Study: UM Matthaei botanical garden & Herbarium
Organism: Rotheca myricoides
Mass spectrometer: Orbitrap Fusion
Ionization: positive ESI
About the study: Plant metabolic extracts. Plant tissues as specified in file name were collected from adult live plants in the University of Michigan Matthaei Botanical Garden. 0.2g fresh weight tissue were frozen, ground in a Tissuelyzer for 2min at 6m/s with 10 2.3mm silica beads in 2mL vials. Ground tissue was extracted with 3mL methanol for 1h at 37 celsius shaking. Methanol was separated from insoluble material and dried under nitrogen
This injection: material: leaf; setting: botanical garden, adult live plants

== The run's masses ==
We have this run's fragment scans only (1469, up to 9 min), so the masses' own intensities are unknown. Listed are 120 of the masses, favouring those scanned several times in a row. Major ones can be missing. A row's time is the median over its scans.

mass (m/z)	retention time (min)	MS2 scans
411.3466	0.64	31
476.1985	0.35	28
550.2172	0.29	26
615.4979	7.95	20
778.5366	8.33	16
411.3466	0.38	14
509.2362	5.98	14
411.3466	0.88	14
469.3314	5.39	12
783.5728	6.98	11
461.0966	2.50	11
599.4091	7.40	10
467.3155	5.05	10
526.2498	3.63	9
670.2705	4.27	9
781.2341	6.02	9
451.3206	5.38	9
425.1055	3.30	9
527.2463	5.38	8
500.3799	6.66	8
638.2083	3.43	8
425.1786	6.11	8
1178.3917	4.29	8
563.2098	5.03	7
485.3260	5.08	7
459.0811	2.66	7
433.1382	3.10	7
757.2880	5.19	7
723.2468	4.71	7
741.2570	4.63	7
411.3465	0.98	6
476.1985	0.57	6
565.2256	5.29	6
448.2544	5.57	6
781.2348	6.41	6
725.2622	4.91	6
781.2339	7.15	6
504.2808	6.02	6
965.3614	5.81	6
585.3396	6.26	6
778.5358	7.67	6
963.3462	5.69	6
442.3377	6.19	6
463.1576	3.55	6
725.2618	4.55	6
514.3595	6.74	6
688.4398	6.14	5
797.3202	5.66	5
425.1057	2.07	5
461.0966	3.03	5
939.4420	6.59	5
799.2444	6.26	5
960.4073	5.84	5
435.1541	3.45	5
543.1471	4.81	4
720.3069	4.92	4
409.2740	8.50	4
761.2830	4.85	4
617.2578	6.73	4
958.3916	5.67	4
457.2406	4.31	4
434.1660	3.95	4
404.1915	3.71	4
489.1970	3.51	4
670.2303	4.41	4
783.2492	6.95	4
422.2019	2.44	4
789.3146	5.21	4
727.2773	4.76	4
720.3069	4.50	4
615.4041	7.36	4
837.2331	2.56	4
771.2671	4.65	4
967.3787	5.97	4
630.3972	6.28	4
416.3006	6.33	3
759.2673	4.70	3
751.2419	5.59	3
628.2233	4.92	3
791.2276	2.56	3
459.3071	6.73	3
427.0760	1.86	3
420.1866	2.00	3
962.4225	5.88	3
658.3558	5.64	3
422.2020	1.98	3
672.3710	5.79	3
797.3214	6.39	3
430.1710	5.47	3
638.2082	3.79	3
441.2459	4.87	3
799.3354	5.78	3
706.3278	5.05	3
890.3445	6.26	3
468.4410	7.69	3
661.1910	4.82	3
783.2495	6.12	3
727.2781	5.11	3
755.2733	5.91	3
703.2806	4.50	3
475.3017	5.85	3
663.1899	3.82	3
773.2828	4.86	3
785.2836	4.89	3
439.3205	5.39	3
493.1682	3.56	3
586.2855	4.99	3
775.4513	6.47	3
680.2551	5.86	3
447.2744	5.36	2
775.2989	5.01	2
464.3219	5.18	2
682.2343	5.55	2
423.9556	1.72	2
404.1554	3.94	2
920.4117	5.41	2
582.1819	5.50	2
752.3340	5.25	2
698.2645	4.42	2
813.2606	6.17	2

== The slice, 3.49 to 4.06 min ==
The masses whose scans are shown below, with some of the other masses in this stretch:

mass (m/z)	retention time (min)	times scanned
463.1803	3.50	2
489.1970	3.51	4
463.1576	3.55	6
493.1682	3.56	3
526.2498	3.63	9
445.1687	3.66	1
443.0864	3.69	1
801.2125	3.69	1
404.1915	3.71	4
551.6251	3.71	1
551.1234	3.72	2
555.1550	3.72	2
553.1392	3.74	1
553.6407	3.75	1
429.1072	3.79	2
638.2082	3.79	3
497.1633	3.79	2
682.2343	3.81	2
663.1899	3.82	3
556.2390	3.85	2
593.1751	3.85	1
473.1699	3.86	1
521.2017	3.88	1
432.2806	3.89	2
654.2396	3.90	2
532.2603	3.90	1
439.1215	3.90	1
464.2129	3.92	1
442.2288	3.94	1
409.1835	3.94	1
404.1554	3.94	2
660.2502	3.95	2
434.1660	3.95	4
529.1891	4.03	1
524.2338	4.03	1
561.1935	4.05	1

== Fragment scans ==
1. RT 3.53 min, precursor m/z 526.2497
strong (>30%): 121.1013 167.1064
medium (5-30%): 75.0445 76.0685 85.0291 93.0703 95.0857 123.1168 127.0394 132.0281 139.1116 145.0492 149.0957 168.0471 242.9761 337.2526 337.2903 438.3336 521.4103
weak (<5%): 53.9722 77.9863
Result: Tentatively CC(=CCOC1OC(CO)C(O)C(O)C1O)CCC=C(C)C(=O)OC1OC(CO)C(O)C(O)C1O or a related isomer (C22H36O13, [M+NH4]+). Confidence 0.50.
Peak formulas, by exact mass:
  m/z 167.1064 C10H15O2+
  m/z 149.0957 C10H13O+
  m/z 145.0492 C6H9O4+
  m/z 139.1116 C9H15O+
  m/z 127.0394 C6H7O3+
  m/z 123.1168 C9H15+
  m/z 121.1013 C9H13+
  m/z 95.0857 C7H11+
  m/z 93.0703 C7H9+
  m/z 85.0291 C4H5O2+
  m/z 75.0445 C3H7O2+
Ranked candidates for C22H36O13 [M+NH4]+:
  CC(=CCOC1OC(CO)C(O)C(O)C1O)CCC=C(C)C(=O)OC1OC(CO)C(O)C(O)C1O, p=20%
  6-O-Oleuropeoylsucrose, CC(C)(O)C1CC=C(C(=O)OCC2OC(OC3(CO)OC(CO)C(O)C3O)C(O)C(O)C2O)CC1, p=3%
  none of these, p=77%

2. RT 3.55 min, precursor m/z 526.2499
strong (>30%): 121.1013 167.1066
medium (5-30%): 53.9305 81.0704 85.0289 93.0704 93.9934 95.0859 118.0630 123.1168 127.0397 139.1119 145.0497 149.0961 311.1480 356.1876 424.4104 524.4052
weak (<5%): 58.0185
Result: Tentatively CC(=CCOC1OC(CO)C(O)C(O)C1O)CCC=C(C)C(=O)OC1OC(CO)C(O)C(O)C1O or a related isomer (C22H36O13, [M+NH4]+). Confidence 0.51.
Peak formulas, by exact mass:
  m/z 167.1066 C10H15O2+
  m/z 149.0961 C10H13O+
  m/z 145.0497 C6H9O4+
  m/z 139.1119 C9H15O+
  m/z 127.0397 C6H7O3+
  m/z 123.1168 C9H15+
  m/z 121.1013 C9H13+
  m/z 95.0859 C7H11+
  m/z 93.0704 C7H9+
  m/z 85.0289 C4H5O2+
  m/z 81.0704 C6H9+
Ranked candidates for C22H36O13 [M+NH4]+:
  CC(=CCOC1OC(CO)C(O)C(O)C1O)CCC=C(C)C(=O)OC1OC(CO)C(O)C(O)C1O, p=20%
  6-O-Oleuropeoylsucrose, CC(C)(O)C1CC=C(C(=O)OCC2OC(OC3(CO)OC(CO)C(O)C3O)C(O)C(O)C2O)CC1, p=3%
  none of these, p=77%

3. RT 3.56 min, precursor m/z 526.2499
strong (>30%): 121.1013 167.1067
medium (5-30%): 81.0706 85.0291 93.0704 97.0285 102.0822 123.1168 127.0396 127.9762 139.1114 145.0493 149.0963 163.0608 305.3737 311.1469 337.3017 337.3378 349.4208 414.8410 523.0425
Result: Tentatively CC(=CCOC1OC(CO)C(O)C(O)C1O)CCC=C(C)C(=O)OC1OC(CO)C(O)C(O)C1O or a related isomer (C22H36O13, [M+NH4]+). Confidence 0.51.
Peak formulas, by exact mass:
  m/z 167.1067 C10H15O2+
  m/z 163.0608 C6H11O5+
  m/z 149.0963 C10H13O+
  m/z 145.0493 C6H9O4+
  m/z 139.1114 C9H15O+
  m/z 127.0396 C6H7O3+
  m/z 123.1168 C9H15+
  m/z 121.1013 C9H13+
  m/z 97.0285 C5H5O2+
  m/z 93.0704 C7H9+
  m/z 85.0291 C4H5O2+
  m/z 81.0706 C6H9+
Ranked candidates for C22H36O13 [M+NH4]+:
  CC(=CCOC1OC(CO)C(O)C(O)C1O)CCC=C(C)C(=O)OC1OC(CO)C(O)C(O)C1O, p=20%
  6-O-Oleuropeoylsucrose, CC(C)(O)C1CC=C(C(=O)OCC2OC(OC3(CO)OC(CO)C(O)C3O)C(O)C(O)C2O)CC1, p=3%
  none of these, p=77%

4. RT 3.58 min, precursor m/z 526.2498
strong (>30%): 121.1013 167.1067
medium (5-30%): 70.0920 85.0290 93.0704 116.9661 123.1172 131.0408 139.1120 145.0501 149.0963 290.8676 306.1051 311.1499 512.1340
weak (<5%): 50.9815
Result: Tentatively CC(=CCOC1OC(CO)C(O)C(O)C1O)CCC=C(C)C(=O)OC1OC(CO)C(O)C(O)C1O or a related isomer (C22H36O13, [M+NH4]+). Confidence 0.51.
Peak formulas, by exact mass:
  m/z 167.1067 C10H15O2+
  m/z 149.0963 C10H13O+
  m/z 145.0501 C6H9O4+
  m/z 139.1120 C9H15O+
  m/z 123.1172 C9H15+
  m/z 121.1013 C9H13+
  m/z 93.0704 C7H9+
  m/z 85.0290 C4H5O2+
Ranked candidates for C22H36O13 [M+NH4]+:
  CC(=CCOC1OC(CO)C(O)C(O)C1O)CCC=C(C)C(=O)OC1OC(CO)C(O)C(O)C1O, p=20%
  6-O-Oleuropeoylsucrose, CC(C)(O)C1CC=C(C(=O)OCC2OC(OC3(CO)OC(CO)C(O)C3O)C(O)C(O)C2O)CC1, p=3%
  none of these, p=77%

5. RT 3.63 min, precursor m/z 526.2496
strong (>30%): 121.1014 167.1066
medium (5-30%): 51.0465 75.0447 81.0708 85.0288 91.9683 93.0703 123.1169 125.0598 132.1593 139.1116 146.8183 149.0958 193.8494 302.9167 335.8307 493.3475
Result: Tentatively CC(=CCOC1OC(CO)C(O)C(O)C1O)CCC=C(C)C(=O)OC1OC(CO)C(O)C(O)C1O or a related isomer (C22H36O13, [M+NH4]+). Confidence 0.51.
Peak formulas, by exact mass:
  m/z 167.1066 C10H15O2+
  m/z 149.0958 C10H13O+
  m/z 139.1116 C9H15O+
  m/z 125.0598 C7H9O2+
  m/z 123.1169 C9H15+
  m/z 121.1014 C9H13+
  m/z 93.0703 C7H9+
  m/z 85.0288 C4H5O2+
  m/z 81.0708 C6H9+
  m/z 75.0447 C3H7O2+
Ranked candidates for C22H36O13 [M+NH4]+:
  CC(=CCOC1OC(CO)C(O)C(O)C1O)CCC=C(C)C(=O)OC1OC(CO)C(O)C(O)C1O, p=20%
  6-O-Oleuropeoylsucrose, CC(C)(O)C1CC=C(C(=O)OCC2OC(OC3(CO)OC(CO)C(O)C3O)C(O)C(O)C2O)CC1, p=3%
  none of these, p=77%

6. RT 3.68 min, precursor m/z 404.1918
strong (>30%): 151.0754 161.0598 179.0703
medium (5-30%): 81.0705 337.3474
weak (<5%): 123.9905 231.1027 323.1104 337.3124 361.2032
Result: Tentative composition C18H30NO9+. This ion alone may not settle the call. Confidence 0.80.
Peak formulas, by exact mass:
  m/z 179.0703 C10H11O3+
  m/z 161.0598 C10H9O2+
  m/z 151.0754 C9H11O2+
  m/z 81.0705 C6H9+

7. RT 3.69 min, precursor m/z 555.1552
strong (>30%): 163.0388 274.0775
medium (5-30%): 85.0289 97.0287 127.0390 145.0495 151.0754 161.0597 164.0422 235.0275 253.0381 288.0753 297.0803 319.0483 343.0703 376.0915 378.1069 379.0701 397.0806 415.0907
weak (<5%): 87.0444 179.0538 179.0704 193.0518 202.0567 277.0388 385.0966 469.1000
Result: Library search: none. Formula: undetermined. Fragments with one fitting formula: 97.0287 C5H5O2+, 85.0289 C4H5O2+.

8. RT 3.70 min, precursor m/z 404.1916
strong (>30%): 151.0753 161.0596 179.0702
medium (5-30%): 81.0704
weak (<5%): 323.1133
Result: Tentative composition C18H30NO9+. This ion alone may not settle the call. Confidence 0.82.
Peak formulas, by exact mass:
  m/z 179.0702 C10H11O3+
  m/z 161.0596 C10H9O2+
  m/z 151.0753 C9H11O2+
  m/z 81.0704 C6H9+

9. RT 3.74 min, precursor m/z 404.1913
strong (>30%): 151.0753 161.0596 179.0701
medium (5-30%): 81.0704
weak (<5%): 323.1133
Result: Tentative composition C18H30NO9+. This scan alone may not settle the call. Confidence 0.72.
Peak formulas, by exact mass:
  m/z 179.0701 C10H11O3+
  m/z 161.0596 C10H9O2+
  m/z 151.0753 C9H11O2+
  m/z 81.0704 C6H9+

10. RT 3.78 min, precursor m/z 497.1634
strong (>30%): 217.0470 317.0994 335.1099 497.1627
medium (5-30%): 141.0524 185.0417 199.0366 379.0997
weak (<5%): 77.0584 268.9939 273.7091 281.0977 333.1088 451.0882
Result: Likely formula C21H30O12 ([M+Na]+, ion C21H30NaO12+). Confidence 1.00. Likely class: Prenol lipids.
Peak formulas, by exact mass:
  m/z 497.1627 precursor
  m/z 379.0997 C16H20NaO9+
  m/z 335.1099 C15H20NaO7+
  m/z 317.0994 C15H18NaO6+
  m/z 217.0470 C10H10NaO4+
  m/z 199.0366 C10H8NaO3+
  m/z 185.0417 C6H10NaO5+
  m/z 141.0524 C5H10NaO3+

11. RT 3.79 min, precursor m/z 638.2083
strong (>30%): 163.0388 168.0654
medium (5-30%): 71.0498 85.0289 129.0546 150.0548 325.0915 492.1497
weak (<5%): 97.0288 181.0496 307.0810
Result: The ion is C29H36NO15+. Confidence 0.99.
Peak formulas, by exact mass:
  m/z 492.1497 C23H26NO11+
  m/z 325.0915 C15H17O8+
  m/z 168.0654 C8H10NO3+
  m/z 163.0388 C9H7O3+
  m/z 150.0548 C8H8NO2+
  m/z 129.0546 C6H9O3+
  m/z 85.0289 C4H5O2+
  m/z 71.0498 C4H7O+

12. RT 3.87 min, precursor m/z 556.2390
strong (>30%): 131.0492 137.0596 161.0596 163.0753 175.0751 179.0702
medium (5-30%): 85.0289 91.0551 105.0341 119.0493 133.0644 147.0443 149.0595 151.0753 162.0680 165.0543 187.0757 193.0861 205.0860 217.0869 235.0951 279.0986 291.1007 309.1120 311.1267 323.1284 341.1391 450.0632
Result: Tentatively COc1cc(C(OC2OC(CO)C(O)C(O)C2O)C(CO)Oc2ccc(C=CCO)cc2OC)ccc1O or a related isomer (C26H34O12, [M+NH4]+). Confidence 0.53.
Peak formulas, by exact mass:
  m/z 291.1007 C19H15O3+
  m/z 217.0869 C13H13O3+
  m/z 205.0860 C12H13O3+
  m/z 193.0861 C11H13O3+
  m/z 187.0757 C12H11O2+
  m/z 179.0702 C10H11O3+
  m/z 175.0751 C11H11O2+
  m/z 165.0543 C9H9O3+
  m/z 163.0753 C10H11O2+
  m/z 161.0596 C10H9O2+
  m/z 151.0753 C9H11O2+
  m/z 149.0595 C9H9O2+
  m/z 147.0443 C9H7O2+
  m/z 137.0596 C8H9O2+
  m/z 133.0644 C9H9O+
  m/z 131.0492 C9H7O+
  m/z 119.0493 C8H7O+
  m/z 105.0341 C7H5O+
  m/z 91.0551 C7H7+
  m/z 85.0289 C4H5O2+

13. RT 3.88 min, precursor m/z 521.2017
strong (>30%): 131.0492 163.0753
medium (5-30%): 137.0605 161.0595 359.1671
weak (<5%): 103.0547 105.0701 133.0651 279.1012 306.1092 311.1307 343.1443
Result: Appears at about the same time as scan 12, and together they fit one molecule, C26H34O12, as [M+NH4]+ there and [M+H-H2O]+ here. So this ion is probably C26H33O11+.
Peak formulas, by exact mass:
  m/z 163.0753 C10H11O2+
  m/z 161.0595 C10H9O2+
  m/z 137.0605 C8H9O2+
  m/z 133.0651 C9H9O+
  m/z 131.0492 C9H7O+
  m/z 103.0547 C8H7+

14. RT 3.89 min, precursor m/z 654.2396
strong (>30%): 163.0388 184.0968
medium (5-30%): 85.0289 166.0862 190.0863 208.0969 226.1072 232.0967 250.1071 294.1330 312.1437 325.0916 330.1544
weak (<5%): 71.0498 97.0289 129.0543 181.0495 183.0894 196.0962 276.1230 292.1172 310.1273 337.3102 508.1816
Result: The ion is C30H40NO15+. Confidence 0.99. Likely class: Cinnamic acids and derivatives.
Peak formulas, by exact mass:
  m/z 330.1544 C15H24NO7+
  m/z 325.0916 C15H17O8+
  m/z 312.1437 C15H22NO6+
  m/z 294.1330 C15H20NO5+
  m/z 250.1071 C13H16NO4+
  m/z 232.0967 C13H14NO3+
  m/z 226.1072 C11H16NO4+
  m/z 208.0969 C11H14NO3+
  m/z 196.0962 C10H14NO3+
  m/z 190.0863 C11H12NO2+
  m/z 184.0968 C9H14NO3+
  m/z 181.0495 C9H9O4+
  m/z 166.0862 C9H12NO2+
  m/z 163.0388 C9H7O3+
  m/z 85.0289 C4H5O2+
  m/z 71.0498 C4H7O+

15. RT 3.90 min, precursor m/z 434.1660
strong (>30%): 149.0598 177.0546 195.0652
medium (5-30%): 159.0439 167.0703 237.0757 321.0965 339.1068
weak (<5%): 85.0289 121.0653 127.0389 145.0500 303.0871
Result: Likely formula C18H24O11 ([M+NH4]+, ion C18H28NO11+). Confidence 0.99.
Peak formulas, by exact mass:
  m/z 339.1068 C16H19O8+
  m/z 321.0965 C16H17O7+
  m/z 237.0757 C12H13O5+
  m/z 195.0652 C10H11O4+
  m/z 177.0546 C10H9O3+
  m/z 167.0703 C9H11O3+
  m/z 159.0439 C10H7O2+
  m/z 149.0598 C9H9O2+
  m/z 127.0389 C6H7O3+
  m/z 85.0289 C4H5O2+

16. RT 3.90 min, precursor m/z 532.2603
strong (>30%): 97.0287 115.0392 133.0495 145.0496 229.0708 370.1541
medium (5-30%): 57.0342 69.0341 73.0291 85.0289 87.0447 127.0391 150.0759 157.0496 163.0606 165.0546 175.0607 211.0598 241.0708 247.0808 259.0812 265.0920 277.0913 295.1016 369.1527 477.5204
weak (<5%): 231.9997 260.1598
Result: Likely formula C21H38O14 ([M+NH4]+, ion C21H42NO14+). Confidence 0.99.
Peak formulas, by exact mass:
  m/z 295.1016 C11H19O9+
  m/z 277.0913 C11H17O8+
  m/z 265.0920 C10H17O8+
  m/z 259.0812 C11H15O7+
  m/z 247.0808 C10H15O7+
  m/z 241.0708 C11H13O6+
  m/z 229.0708 C10H13O6+
  m/z 211.0598 C10H11O5+
  m/z 175.0607 C7H11O5+
  m/z 165.0546 C9H9O3+
  m/z 163.0606 C6H11O5+
  m/z 157.0496 C7H9O4+
  m/z 150.0759 C5H12NO4+
  m/z 145.0496 C6H9O4+
  m/z 133.0495 C5H9O4+
  m/z 127.0391 C6H7O3+
  m/z 115.0392 C5H7O3+
  m/z 97.0287 C5H5O2+
  m/z 87.0447 C4H7O2+
  m/z 85.0289 C4H5O2+
  m/z 73.0291 C3H5O2+
  m/z 69.0341 C4H5O+
  m/z 57.0342 C3H5O+

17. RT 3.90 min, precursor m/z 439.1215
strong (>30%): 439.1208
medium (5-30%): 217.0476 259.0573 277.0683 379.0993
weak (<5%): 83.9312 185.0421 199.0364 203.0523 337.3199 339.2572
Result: Elutes with scan 15, and together they fit one molecule, C18H24O11, as [M+NH4]+ there and [M+Na]+ here. The ion is then C18H24NaO11+.
Peak formulas, by exact mass:
  m/z 439.1208 precursor
  m/z 379.0993 C16H20NaO9+ (loss of C2H4O2)
  m/z 277.0683 C12H14NaO6+
  m/z 259.0573 C12H12NaO5+
  m/z 217.0476 C10H10NaO4+
  m/z 203.0523 C6H12NaO6+
  m/z 199.0364 C10H8NaO3+
  m/z 185.0421 C6H10NaO5+

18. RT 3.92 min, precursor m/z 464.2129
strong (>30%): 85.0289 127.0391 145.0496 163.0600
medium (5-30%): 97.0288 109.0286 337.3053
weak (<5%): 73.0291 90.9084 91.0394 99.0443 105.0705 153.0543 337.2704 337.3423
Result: Likely formula C20H30O11 ([M+NH4]+, ion C20H34NO11+). Confidence 0.99. Likely class: Organooxygen compounds.
Peak formulas, by exact mass:
  m/z 163.0600 C6H11O5+
  m/z 153.0543 C8H9O3+
  m/z 145.0496 C6H9O4+
  m/z 127.0391 C6H7O3+
  m/z 109.0286 C6H5O2+
  m/z 105.0705 C8H9+
  m/z 97.0288 C5H5O2+
  m/z 91.0394 C3H7O3+
  m/z 85.0289 C4H5O2+
Ranked candidates for C20H30O11 [M+NH4]+:
  OCC1OC(OCC2OC(OCCc3ccccc3)C(O)C(O)C2O)C(O)C(O)C1O, p=13%
  Phenethyl sophoroside, OCC1OC(OC2C(OCCc3ccccc3)OC(CO)C(O)C2O)C(O)C(O)C1O, p=7%
  none of these, p=80%

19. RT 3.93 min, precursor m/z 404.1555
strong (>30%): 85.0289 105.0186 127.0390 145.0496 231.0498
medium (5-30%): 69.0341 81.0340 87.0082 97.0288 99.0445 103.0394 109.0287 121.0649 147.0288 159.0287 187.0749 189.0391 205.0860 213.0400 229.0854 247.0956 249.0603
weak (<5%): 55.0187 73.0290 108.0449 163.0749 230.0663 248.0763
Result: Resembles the [M+NH4]+ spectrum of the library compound (Cc1cc(OC2OC(COC(=O)CC(=O)O)C(O)C(O)C2O)c(C(C)C)cc1O, m/z 432.1864); the precursor differs by -C2H4. Ion C17H26NO10+, neutral C17H22O10. The scaffold is a hypothesis.
Peak formulas, by exact mass:
  m/z 231.0498 C9H11O7+
  m/z 230.0663 C9H12NO6+
  m/z 213.0400 C9H9O6+
  m/z 189.0391 C7H9O6+
  m/z 163.0749 C10H11O2+
  m/z 159.0287 C6H7O5+
  m/z 147.0288 C5H7O5+
  m/z 145.0496 C6H9O4+
  m/z 127.0390 C6H7O3+
  m/z 121.0649 C8H9O+
  m/z 109.0287 C6H5O2+
  m/z 108.0449 C6H6NO+
  m/z 105.0186 C3H5O4+
  m/z 103.0394 C4H7O3+
  m/z 99.0445 C5H7O2+
  m/z 97.0288 C5H5O2+
  m/z 87.0082 C3H3O3+
  m/z 85.0289 C4H5O2+
  m/z 81.0340 C5H5O+
  m/z 73.0290 C3H5O2+
  m/z 69.0341 C4H5O+
  m/z 55.0187 C3H3O+

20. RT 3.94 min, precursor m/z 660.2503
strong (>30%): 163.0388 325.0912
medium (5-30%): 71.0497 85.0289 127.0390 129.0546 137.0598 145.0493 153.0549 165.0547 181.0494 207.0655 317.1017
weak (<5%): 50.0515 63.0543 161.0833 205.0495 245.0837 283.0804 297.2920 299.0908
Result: Likely formula C29H38O16 ([M+NH4]+, ion C29H42NO16+). Confidence 0.98.
Peak formulas, by exact mass:
  m/z 325.0912 C15H17O8+
  m/z 317.1017 C17H17O6+
  m/z 283.0804 C13H15O7+
  m/z 207.0655 C11H11O4+
  m/z 181.0494 C9H9O4+
  m/z 165.0547 C9H9O3+
  m/z 163.0388 C9H7O3+
  m/z 153.0549 C8H9O3+
  m/z 145.0493 C6H9O4+
  m/z 137.0598 C8H9O2+
  m/z 129.0546 C6H9O3+
  m/z 127.0390 C6H7O3+
  m/z 85.0289 C4H5O2+
  m/z 71.0497 C4H7O+

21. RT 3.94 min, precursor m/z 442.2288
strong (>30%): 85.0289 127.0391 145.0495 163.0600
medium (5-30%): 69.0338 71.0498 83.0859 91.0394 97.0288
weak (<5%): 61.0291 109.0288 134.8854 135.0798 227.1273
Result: Likely formula C18H32O11 ([M+NH4]+, ion C18H36NO11+). Confidence 0.99. Likely class: Fatty Acyls.
Peak formulas, by exact mass:
  m/z 227.1273 C12H19O4+
  m/z 163.0600 C6H11O5+
  m/z 145.0495 C6H9O4+
  m/z 135.0798 C9H11O+
  m/z 127.0391 C6H7O3+
  m/z 109.0288 C6H5O2+
  m/z 97.0288 C5H5O2+
  m/z 91.0394 C3H7O3+
  m/z 85.0289 C4H5O2+
  m/z 83.0859 C6H11+
  m/z 71.0498 C4H7O+
  m/z 69.0338 C4H5O+
  m/z 61.0291 C2H5O2+

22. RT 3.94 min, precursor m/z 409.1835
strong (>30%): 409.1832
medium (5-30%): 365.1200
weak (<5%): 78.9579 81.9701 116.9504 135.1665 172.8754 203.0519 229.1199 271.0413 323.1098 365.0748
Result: Likely formula C19H30O8 ([M+Na]+, ion C19H30NaO8+). Confidence 0.96.
Peak formulas, by exact mass:
  m/z 409.1832 precursor
  m/z 365.1200 C16H22NaO8+ (loss of C3H8)
  m/z 323.1098 C14H20NaO7+ (loss of C5H10O)
  m/z 229.1199 C13H18NaO2+
  m/z 203.0519 C6H12NaO6+
Ranked candidates for C19H30O8 [M+Na]+:
  CC(=O)C=CC12OC1(C)CC(OC1OC(CO)C(O)C(O)C1O)CC2(C)C, p=6%
  Citroside A, CC(=O)C=C=C1C(C)(C)CC(O)CC1(C)OC1OC(CO)C(O)C(O)C1O, p=6%
  CC1=C(C=CC(C)OC2OC(CO)C(O)C(O)C2O)C(C)(C)CC(O)C1=O, p=5%
  CC(=O)C=C(O)C1=C(C)CC(OC2OC(CO)C(O)C(O)C2O)CC1(C)C, p=5%
  none of these, p=78%

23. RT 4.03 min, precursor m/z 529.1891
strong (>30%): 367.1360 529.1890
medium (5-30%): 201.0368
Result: The ion is C22H34NaO13+. Confidence 0.94.
Peak formulas, by exact mass:
  m/z 529.1890 precursor
  m/z 367.1360 C16H24NaO8+
  m/z 201.0368 C6H10NaO6+

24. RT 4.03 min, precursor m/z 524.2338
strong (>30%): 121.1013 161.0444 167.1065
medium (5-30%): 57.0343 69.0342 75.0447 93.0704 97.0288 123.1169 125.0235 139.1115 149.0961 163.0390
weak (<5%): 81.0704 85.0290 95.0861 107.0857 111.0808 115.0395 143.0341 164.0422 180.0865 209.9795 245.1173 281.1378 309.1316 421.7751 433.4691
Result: Likely formula C22H34O13 ([M+NH4]+, ion C22H38NO13+). Confidence 0.95.
Peak formulas, by exact mass:
  m/z 167.1065 C10H15O2+
  m/z 163.0390 C9H7O3+
  m/z 161.0444 C6H9O5+
  m/z 149.0961 C10H13O+
  m/z 143.0341 C6H7O4+
  m/z 139.1115 C9H15O+
  m/z 125.0235 C6H5O3+
  m/z 123.1169 C9H15+
  m/z 121.1013 C9H13+
  m/z 115.0395 C5H7O3+
  m/z 111.0808 C7H11O+
  m/z 107.0857 C8H11+
  m/z 97.0288 C5H5O2+
  m/z 93.0704 C7H9+
  m/z 81.0704 C6H9+
  m/z 75.0447 C3H7O2+
  m/z 69.0342 C4H5O+
  m/z 57.0343 C3H5O+

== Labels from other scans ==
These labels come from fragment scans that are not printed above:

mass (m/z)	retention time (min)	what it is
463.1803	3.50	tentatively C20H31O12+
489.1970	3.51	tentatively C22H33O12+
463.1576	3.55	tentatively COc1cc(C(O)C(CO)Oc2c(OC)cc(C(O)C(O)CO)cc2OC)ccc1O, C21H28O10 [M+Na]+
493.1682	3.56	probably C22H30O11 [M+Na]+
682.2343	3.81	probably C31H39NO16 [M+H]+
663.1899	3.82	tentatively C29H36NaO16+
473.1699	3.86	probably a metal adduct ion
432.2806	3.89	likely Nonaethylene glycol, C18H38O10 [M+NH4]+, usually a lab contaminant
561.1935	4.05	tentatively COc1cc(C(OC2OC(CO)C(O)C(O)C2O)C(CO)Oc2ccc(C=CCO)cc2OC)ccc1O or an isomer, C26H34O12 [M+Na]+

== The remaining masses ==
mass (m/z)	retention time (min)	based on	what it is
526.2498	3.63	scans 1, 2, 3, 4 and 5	tentatively CC(=CCOC1OC(CO)C(O)C(O)C1O)CCC=C(C)C(=O)OC1OC(CO)C(O)C(O)C1O or an isomer, C22H36O13 [M+NH4]+
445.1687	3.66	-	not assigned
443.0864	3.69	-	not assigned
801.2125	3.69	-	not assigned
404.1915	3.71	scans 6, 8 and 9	tentatively C18H30NO9+
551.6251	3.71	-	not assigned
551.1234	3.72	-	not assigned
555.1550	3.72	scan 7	not assigned
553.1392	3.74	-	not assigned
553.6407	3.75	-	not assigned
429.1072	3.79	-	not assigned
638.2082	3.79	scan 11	C29H36NO15+
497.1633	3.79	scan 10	probably C21H30O12 [M+Na]+
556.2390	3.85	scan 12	tentatively COc1cc(C(OC2OC(CO)C(O)C(O)C2O)C(CO)Oc2ccc(C=CCO)cc2OC)ccc1O or an isomer, C26H34O12 [M+NH4]+
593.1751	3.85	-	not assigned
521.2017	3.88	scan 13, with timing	probably [M+H-H2O]+ of the molecule that gives 556.2390 (C26H34O12)
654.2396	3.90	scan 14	C30H40NO15+
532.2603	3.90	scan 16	probably C21H38O14 [M+NH4]+
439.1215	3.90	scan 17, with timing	probably [M+Na]+ of the molecule that gives 434.1660 (C18H24O11)
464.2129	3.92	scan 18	probably C20H30O11 [M+NH4]+
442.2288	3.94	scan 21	probably C18H32O11 [M+NH4]+
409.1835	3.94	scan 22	probably C19H30O8 [M+Na]+
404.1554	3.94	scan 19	probably C17H22O10 [M+NH4]+
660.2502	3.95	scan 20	probably C29H38O16 [M+NH4]+
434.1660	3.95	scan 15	probably C18H24O11 [M+NH4]+
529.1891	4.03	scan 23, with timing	probably [M+Na]+ of the molecule that gives 524.2338 (C22H34O13)
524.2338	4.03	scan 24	probably C22H34O13 [M+NH4]+

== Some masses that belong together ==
- At 3.85 min, 2 masses probably come from one molecule, tentatively COc1cc(C(OC2OC(CO)C(O)C(O)C2O)C(CO)Oc2ccc(C=CCO)cc2OC)ccc1O or an isomer (C26H34O12): 556.2390 [M+NH4]+ and 521.2017 [M+H-H2O]+.
- At 3.95 min, 2 masses probably come from one molecule, C18H24O11: 434.1660 [M+NH4]+ and 439.1215 [M+Na]+.
- At 4.03 min, 2 masses probably come from one molecule, C22H34O13: 524.2338 [M+NH4]+ and 529.1891 [M+Na]+.